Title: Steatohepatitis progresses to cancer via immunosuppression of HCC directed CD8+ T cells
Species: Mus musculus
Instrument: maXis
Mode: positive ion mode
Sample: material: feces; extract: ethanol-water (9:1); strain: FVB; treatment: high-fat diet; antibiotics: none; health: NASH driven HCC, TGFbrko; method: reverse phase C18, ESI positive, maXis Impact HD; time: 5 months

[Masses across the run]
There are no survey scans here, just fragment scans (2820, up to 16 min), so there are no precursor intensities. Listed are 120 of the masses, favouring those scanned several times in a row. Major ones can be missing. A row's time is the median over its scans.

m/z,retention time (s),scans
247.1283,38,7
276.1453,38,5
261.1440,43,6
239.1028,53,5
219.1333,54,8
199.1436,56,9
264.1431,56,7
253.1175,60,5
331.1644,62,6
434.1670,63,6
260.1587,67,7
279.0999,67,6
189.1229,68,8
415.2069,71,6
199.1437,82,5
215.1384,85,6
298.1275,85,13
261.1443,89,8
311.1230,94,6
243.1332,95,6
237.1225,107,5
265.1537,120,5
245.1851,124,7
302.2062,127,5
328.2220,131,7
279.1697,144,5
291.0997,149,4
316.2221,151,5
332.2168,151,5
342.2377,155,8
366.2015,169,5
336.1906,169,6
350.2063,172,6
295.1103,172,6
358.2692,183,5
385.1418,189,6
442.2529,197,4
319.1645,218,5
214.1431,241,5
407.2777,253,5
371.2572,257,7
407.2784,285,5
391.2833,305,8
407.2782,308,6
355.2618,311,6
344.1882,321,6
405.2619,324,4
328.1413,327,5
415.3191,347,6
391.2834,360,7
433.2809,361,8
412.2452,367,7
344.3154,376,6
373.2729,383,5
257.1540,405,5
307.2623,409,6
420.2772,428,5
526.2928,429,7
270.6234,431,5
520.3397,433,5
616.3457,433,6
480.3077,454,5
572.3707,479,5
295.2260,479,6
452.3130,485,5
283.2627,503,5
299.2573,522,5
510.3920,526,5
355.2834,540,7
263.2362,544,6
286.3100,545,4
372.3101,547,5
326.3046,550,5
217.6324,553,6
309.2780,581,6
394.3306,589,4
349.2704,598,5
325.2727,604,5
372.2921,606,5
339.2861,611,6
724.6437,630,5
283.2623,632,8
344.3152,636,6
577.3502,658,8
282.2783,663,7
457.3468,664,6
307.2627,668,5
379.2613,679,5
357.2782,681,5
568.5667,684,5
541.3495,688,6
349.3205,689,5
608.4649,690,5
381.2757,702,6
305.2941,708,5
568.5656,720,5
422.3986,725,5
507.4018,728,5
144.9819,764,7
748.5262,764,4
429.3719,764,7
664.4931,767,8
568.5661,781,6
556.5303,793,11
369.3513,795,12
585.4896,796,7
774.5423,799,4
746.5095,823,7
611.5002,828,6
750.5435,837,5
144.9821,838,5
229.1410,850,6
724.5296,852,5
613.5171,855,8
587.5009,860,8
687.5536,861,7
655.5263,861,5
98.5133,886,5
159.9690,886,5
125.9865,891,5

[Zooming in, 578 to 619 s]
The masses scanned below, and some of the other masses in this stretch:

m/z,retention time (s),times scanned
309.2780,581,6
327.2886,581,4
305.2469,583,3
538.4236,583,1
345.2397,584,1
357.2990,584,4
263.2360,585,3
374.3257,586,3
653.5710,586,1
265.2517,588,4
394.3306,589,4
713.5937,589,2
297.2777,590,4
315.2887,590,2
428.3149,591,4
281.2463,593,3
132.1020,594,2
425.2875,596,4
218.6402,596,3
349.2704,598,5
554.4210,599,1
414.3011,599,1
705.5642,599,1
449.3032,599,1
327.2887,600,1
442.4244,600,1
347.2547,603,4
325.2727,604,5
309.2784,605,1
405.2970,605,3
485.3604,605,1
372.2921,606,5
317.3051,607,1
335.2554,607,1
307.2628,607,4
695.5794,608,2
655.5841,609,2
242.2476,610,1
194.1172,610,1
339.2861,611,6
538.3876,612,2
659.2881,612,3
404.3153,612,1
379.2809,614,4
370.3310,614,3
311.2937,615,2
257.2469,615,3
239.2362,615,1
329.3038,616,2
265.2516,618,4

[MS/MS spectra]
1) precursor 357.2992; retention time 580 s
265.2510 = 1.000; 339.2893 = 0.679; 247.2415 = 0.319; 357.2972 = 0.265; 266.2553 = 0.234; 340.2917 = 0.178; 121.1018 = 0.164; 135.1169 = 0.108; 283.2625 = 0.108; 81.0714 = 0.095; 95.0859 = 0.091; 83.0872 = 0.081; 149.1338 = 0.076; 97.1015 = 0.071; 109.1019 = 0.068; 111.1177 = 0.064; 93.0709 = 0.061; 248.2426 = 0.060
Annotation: Losses: H2O (water) to 339.2893. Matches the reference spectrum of MG 18:1: C21H40O4, ion [M+H]+.

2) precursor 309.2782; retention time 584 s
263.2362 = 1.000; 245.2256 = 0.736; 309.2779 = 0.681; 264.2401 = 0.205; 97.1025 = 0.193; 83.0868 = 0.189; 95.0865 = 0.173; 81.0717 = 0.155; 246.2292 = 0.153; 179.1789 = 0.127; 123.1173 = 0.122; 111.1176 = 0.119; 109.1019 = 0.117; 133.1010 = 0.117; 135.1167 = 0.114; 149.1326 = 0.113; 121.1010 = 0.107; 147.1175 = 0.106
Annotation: Fragment formulas: 263.2362 C18H31O+, 245.2256 C18H29+, 179.1789 C13H23+, 95.0865 C7H11+. C20H37O2+; most likely C20H36O2 as [M+H]+. No structure assigned. Estimated probability 0.98.

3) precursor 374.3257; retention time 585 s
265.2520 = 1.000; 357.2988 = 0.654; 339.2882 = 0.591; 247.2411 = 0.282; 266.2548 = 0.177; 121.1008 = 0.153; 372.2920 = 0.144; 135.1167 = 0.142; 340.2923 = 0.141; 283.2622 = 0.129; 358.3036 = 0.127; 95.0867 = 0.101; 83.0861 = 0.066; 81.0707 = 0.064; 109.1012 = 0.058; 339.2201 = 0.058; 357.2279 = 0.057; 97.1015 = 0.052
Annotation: Comes out with scan 1, and together they fit one molecule, C21H40O4, as [M+H]+ there and [M+NH4]+ here. Lipid MG 18:1 (C21H40O4, [M+NH4]+); chains and positions are not fixed. Estimated probability 0.93.

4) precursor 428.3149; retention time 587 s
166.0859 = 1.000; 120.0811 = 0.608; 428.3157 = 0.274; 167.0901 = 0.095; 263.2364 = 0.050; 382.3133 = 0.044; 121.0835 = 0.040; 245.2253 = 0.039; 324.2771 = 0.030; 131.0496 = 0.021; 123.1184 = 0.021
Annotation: Peaks explained: 263.2364 C18H31O+, 166.0859 C9H12NO2+, 131.0496 C9H7O+, 120.0811 C8H10N+. [M+H]+ of FA 18:2 amide of phenylalanine, C27H41NO3; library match, given at the level the spectrum supports. The chain is known only by its carbons and double bonds.

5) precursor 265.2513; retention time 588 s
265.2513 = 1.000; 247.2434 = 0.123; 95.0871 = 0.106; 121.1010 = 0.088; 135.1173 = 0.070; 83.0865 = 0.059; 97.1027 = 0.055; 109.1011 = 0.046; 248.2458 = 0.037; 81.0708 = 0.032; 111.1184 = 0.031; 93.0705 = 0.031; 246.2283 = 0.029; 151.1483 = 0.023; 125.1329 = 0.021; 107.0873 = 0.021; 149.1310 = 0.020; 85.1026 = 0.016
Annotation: Fragments with one fitting formula: 151.1483 C11H19+, 135.1173 C10H15+, 121.1010 C9H13+, 109.1011 C8H13+, 93.0705 C7H9+. Formula: undetermined. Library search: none.

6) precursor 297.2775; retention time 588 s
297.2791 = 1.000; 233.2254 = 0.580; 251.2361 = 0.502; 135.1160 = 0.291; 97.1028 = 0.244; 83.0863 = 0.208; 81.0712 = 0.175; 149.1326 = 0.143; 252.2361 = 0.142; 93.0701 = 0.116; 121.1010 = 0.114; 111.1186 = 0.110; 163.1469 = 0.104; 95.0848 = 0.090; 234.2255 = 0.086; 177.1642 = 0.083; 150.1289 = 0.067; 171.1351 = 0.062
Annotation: Mass differences fit C2H6O to 251.2361. Tentative composition C19H37O2+. This scan alone may not settle the call.

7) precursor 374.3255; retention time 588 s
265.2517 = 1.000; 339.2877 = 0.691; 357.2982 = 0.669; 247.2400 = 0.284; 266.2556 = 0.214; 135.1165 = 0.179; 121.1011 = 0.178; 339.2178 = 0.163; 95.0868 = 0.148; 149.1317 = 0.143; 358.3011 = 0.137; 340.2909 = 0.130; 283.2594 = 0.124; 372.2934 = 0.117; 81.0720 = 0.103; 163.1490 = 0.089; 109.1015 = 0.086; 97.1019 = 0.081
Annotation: Appears at about the same time as scan 1, and the two masses fit one molecule, C21H40O4, as [M+H]+ there and [M+NH4]+ here. The ion is then C21H44NO4+.

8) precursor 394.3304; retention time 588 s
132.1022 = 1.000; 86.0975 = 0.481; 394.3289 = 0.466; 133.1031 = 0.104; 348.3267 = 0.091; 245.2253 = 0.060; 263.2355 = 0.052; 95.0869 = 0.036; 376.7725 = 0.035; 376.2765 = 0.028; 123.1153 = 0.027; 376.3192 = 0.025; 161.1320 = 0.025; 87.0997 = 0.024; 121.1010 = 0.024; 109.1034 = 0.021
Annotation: Neutral losses: CH2O2 (formic acid (or H2O + CO)) to 348.3267. Diagnostic: 86.0975 leucine/isoleucine immonium. FA 18:2 amide of leucine, C24H43NO3, [M+H]+ (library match).

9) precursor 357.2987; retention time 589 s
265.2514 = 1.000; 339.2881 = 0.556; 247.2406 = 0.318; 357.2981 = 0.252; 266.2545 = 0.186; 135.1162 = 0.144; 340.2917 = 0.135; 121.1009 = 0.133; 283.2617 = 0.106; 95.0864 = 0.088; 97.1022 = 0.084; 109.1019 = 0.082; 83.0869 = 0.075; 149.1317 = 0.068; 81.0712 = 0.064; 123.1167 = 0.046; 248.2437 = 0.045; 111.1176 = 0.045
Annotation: Ion formula C21H41O4+; adduct and structure open. This scan alone may not settle the call.

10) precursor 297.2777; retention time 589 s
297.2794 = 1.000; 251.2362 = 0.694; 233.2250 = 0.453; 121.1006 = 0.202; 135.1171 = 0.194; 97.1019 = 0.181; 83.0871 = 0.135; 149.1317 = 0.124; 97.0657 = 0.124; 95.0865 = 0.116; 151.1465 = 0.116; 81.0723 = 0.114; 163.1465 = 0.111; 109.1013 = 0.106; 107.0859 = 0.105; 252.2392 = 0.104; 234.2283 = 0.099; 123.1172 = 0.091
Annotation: Fragment formulas: 251.2362 C17H31O+, 135.1171 C10H15+, 121.1006 C9H13+, 97.1019 C7H13+. Ion formula C19H37O2+; adduct and structure open. Estimated probability 0.99.

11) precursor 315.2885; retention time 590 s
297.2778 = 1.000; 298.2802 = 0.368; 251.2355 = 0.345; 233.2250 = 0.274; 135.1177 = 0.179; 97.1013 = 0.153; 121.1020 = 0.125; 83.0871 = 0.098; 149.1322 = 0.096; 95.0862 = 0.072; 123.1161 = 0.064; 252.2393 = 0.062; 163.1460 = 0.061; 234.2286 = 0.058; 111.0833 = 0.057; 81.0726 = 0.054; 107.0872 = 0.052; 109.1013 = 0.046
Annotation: Fragment formulas: 297.2778 C19H37O2+, 135.1177 C10H15+. C19H39O3+; most likely C19H38O3 as [M+H]+. No structure assigned. Estimated probability 0.97.
Ranked candidates for C19H38O3 [M+H]+:
  ethyl 3-hydroxyheptadecanoate, CCCCCCCCCCCCCCC(O)CC(=O)OCC, p=0.10
  other, p=0.90

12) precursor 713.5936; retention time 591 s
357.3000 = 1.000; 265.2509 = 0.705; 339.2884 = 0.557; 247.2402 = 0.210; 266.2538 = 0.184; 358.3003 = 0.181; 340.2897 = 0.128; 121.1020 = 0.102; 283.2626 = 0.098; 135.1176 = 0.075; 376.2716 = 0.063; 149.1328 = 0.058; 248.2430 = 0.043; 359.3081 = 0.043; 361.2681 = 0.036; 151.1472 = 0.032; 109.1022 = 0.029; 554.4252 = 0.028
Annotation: Ion formula C42H81O8+; adduct and structure open. Another ion of the same compound would help confirm this. Estimated probability 0.96.

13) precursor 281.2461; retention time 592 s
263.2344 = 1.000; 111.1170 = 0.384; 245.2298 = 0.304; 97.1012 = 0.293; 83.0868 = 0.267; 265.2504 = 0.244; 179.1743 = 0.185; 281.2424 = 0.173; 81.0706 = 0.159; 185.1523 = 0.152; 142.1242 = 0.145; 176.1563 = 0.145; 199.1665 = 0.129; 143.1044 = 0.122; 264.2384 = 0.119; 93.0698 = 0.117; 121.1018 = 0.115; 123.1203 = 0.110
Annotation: Fragment formulas: 111.1170 C8H15+, 97.1012 C7H13+. Ion formula C18H33O2+; adduct and structure open.

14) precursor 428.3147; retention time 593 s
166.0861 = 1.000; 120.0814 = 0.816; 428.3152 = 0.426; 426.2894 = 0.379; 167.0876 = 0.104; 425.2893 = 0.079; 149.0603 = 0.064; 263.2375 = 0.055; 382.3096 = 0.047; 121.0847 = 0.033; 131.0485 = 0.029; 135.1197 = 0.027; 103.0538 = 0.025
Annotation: Peaks explained: 382.3096 C26H40NO+, 263.2375 C18H31O+, 166.0861 C9H12NO2+, 149.0603 C9H9O2+, 120.0814 C8H10N+. A weak lead: FA 18:2 amide of phenylalanine, C27H41NO3, [M+H]+. Estimated probability 0.66.

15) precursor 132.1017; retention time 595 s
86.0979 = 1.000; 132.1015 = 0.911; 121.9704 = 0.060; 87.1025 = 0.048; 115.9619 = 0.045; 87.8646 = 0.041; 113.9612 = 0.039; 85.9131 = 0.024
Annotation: Mass differences fit CH2O2 to 86.0979. Ion formula C6H14NO2+; adduct and structure open. This scan alone may not settle the call.

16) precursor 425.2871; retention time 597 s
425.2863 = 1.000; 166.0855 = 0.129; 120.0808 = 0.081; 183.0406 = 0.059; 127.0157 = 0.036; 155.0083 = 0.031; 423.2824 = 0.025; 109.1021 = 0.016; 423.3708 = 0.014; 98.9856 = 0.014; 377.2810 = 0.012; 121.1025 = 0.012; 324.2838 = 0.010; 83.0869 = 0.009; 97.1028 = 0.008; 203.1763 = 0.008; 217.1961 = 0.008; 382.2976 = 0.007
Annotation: Fragments with one fitting formula: 120.0808 C8H10N+, 109.1021 C8H13+. Commonly read as 120.0808 (phenylalanine immonium), though other structures fit. Formula: undetermined. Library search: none.

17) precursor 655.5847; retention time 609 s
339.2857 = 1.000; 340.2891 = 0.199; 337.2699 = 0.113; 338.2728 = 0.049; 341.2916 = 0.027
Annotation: Tentative composition C38H80NaO6+. This scan alone may not settle the call.

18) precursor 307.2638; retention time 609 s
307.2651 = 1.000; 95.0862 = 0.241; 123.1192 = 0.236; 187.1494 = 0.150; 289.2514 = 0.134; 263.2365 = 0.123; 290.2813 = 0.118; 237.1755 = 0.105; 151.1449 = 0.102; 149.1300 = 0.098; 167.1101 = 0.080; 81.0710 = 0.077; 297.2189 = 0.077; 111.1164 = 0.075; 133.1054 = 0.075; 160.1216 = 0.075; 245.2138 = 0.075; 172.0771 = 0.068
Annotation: Fragments: 263.2365 C18H31O+, 111.1164 C8H15+, 95.0862 C7H11+, 81.0710 C6H9+. Tentative composition C20H35O2+.

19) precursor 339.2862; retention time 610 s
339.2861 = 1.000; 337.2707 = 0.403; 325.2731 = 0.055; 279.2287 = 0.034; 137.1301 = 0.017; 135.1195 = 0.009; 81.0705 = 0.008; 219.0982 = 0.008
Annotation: Ranked ion formulas (unconfirmed): C19H40NaO3+, score 0.10. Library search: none.

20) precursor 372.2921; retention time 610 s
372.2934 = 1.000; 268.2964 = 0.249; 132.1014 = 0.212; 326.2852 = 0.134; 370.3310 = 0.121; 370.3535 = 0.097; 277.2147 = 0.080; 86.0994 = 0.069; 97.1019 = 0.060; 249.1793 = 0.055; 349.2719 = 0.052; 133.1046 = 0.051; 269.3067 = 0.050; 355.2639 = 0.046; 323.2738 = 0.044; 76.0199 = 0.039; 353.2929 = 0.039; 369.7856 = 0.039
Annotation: Ion formula C21H42NO2S+; adduct and structure open. This scan alone may not settle the call.

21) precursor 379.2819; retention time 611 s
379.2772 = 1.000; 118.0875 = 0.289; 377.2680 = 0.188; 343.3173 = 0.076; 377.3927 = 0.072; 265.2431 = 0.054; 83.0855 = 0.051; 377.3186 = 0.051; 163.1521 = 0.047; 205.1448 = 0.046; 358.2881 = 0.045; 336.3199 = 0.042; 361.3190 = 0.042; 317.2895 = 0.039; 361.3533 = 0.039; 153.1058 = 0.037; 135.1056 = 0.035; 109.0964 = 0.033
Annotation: Fragments with one fitting formula: 83.0855 C6H11+. Formula: undetermined. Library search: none.

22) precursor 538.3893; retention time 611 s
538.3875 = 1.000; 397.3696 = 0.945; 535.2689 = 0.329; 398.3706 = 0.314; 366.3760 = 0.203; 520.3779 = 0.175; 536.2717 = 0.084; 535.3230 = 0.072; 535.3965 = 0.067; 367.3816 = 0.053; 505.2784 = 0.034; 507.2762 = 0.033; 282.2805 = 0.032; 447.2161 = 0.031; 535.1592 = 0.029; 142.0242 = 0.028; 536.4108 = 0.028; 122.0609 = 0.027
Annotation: Fragment formulas: 520.3779 C27H55NO6P+, 397.3696 C25H49O3+. C27H57NO7P+; most likely C27H56NO7P as [M+H]+. No structure assigned. Estimated probability 0.96.

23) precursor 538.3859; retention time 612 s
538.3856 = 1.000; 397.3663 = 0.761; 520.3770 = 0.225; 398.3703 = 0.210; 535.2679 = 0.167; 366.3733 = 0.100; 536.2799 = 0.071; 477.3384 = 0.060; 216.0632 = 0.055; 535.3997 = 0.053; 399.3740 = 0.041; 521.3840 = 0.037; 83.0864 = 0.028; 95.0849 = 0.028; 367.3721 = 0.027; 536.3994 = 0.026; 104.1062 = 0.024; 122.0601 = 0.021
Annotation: Fragments: 520.3770 C27H55NO6P+, 397.3663 C25H49O3+, 366.3733 C24H48NO+, 216.0632 C5H15NO6P+. Level 3: LPE 22:0 | C27H56NO7P | [M+H]+.

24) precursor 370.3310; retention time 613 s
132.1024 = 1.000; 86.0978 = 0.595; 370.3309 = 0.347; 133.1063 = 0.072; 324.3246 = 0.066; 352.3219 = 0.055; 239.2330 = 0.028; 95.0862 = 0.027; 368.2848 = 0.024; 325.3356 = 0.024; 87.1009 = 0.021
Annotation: Ion formula C22H44NO3+; adduct and structure open. This scan alone may not settle the call. Estimated probability 0.98.

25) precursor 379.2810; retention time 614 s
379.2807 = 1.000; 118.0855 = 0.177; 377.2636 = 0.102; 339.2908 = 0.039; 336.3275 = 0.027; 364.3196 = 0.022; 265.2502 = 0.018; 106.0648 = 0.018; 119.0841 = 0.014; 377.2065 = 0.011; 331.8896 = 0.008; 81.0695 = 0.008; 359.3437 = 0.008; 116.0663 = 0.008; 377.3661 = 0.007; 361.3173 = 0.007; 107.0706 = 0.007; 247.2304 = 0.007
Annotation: Tentative composition C21H40NaO4+. Another ion of the same compound would help confirm this.

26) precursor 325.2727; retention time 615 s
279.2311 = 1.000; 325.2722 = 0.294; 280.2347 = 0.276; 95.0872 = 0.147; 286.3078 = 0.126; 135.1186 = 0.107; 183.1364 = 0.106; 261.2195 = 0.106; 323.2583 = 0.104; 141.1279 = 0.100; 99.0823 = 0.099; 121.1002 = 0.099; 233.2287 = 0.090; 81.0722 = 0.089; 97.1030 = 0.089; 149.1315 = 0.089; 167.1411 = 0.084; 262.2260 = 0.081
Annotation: Mass differences fit C2H6O to 279.2311. Ion formula C20H37O3+; adduct and structure open. This scan alone may not settle the call. Estimated probability 0.94.

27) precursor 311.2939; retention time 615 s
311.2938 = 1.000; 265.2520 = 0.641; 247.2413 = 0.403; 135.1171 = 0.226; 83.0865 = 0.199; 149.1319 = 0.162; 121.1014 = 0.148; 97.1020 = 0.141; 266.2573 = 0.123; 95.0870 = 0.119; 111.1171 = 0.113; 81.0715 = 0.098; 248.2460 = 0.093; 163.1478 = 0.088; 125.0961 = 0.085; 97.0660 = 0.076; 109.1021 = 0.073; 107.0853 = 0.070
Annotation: Assigned product ions: 265.2520 C18H33O+, 247.2413 C18H31+, 149.1319 C11H17+, 135.1171 C10H15+, 121.1014 C9H13+, 83.0865 C6H11+. C20H39O2+; most likely C20H38O2 as [M+H]+. No structure assigned. Estimated probability 0.97.

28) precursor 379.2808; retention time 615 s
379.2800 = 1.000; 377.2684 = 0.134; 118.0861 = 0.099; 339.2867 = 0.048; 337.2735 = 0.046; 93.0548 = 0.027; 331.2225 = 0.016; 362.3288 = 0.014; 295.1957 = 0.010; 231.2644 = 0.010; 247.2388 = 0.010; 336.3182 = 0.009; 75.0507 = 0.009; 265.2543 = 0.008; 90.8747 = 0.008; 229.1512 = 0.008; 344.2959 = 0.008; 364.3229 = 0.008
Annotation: Fragments with one fitting formula: 118.0861 C5H12NO2+, 93.0548 C3H9O3+. Formula: undetermined. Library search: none.

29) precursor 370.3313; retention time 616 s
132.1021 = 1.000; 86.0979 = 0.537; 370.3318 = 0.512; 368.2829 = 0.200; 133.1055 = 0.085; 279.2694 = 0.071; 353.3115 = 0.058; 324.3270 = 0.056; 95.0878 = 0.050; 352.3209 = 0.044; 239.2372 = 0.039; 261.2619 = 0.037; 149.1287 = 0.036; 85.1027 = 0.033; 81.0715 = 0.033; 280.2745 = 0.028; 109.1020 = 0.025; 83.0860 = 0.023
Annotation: Ion formula C22H44NO3+; adduct and structure open. This scan alone may not settle the call. Estimated probability 0.98.

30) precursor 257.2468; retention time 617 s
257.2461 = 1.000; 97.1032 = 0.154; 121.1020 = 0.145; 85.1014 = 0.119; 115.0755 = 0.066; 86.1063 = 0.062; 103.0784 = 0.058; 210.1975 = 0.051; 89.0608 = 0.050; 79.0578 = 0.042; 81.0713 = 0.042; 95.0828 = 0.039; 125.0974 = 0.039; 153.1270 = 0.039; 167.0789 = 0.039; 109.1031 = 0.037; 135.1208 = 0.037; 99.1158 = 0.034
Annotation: Fragments with one fitting formula: 85.1014 C6H13+. Formula: undetermined. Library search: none.

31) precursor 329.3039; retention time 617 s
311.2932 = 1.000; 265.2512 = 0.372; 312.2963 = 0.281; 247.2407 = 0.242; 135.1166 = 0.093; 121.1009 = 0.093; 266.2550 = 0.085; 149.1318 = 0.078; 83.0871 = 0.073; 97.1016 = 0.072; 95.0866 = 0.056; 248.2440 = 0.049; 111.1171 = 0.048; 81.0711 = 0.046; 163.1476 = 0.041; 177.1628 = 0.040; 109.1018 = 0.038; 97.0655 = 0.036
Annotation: Ion formula C20H41O3+; adduct and structure open. This scan alone may not settle the call.

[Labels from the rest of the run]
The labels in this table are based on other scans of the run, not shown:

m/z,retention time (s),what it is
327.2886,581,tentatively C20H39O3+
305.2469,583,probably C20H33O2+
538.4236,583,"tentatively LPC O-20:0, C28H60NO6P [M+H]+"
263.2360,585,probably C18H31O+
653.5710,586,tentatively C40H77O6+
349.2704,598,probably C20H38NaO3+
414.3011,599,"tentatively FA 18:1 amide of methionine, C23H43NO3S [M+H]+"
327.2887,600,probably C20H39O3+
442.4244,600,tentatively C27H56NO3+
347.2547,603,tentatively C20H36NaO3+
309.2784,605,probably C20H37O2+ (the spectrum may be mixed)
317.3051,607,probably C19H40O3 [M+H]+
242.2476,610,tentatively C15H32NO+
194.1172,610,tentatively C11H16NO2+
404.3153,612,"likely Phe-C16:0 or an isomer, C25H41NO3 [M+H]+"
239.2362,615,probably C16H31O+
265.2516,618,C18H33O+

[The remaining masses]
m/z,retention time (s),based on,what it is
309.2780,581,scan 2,probably C20H36O2 [M+H]+
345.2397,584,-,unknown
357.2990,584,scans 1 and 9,"putatively MG 18:1, C21H40O4 [M+H]+"
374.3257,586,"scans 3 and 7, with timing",probably [M+NH4]+ of the molecule that gives 357.2990 (putatively MG 18:1)
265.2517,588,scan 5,unknown
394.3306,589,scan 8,"putatively FA 18:2 amide of leucine, C24H43NO3 [M+H]+"
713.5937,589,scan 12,probably C42H81O8+
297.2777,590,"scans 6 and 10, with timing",probably [M+H-H2O]+ of the molecule that gives 315.2887 (C19H38O3)
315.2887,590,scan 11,probably C19H38O3 [M+H]+
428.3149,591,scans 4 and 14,"putatively FA 18:2 amide of phenylalanine, C27H41NO3 [M+H]+"
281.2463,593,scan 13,probably C18H33O2+
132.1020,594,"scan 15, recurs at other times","probably C6H14NO2+ (perhaps background, or a peak's tail)"
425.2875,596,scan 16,unknown
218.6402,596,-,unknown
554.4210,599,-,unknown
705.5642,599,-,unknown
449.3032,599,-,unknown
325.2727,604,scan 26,probably C20H37O3+
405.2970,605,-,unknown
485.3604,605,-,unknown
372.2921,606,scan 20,probably C21H42NO2S+
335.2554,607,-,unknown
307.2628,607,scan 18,tentatively C20H35O2+
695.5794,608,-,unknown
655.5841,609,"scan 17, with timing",probably [2M+Na]+ of the molecule that gives 317.3051 (C19H40O3)
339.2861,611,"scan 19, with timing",probably [M+Na]+ of the molecule that gives 317.3051 (C19H40O3)
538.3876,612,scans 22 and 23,"LPE 22:0, C27H56NO7P [M+H]+"
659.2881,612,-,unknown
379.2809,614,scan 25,tentatively C21H40NaO4+
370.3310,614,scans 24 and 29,probably C22H44NO3+
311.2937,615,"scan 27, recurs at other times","probably C20H38O2 [M+H]+ (perhaps background, or a peak's tail)"
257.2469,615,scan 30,unknown
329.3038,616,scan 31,probably C20H41O3+

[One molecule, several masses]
- At 584 s, 2 masses probably come from one molecule, putatively MG 18:1 (C21H40O4): 357.2990 [M+H]+ and 374.3257 [M+NH4]+.
- At 590 s, 2 masses probably come from one molecule, C19H38O3: 315.2887 [M+H]+ and 297.2777 [M+H-H2O]+.
- At 607 s, 3 masses probably come from one molecule, C19H40O3: 317.3051 [M+H]+, 339.2861 [M+Na]+ and 655.5841 [2M+Na]+.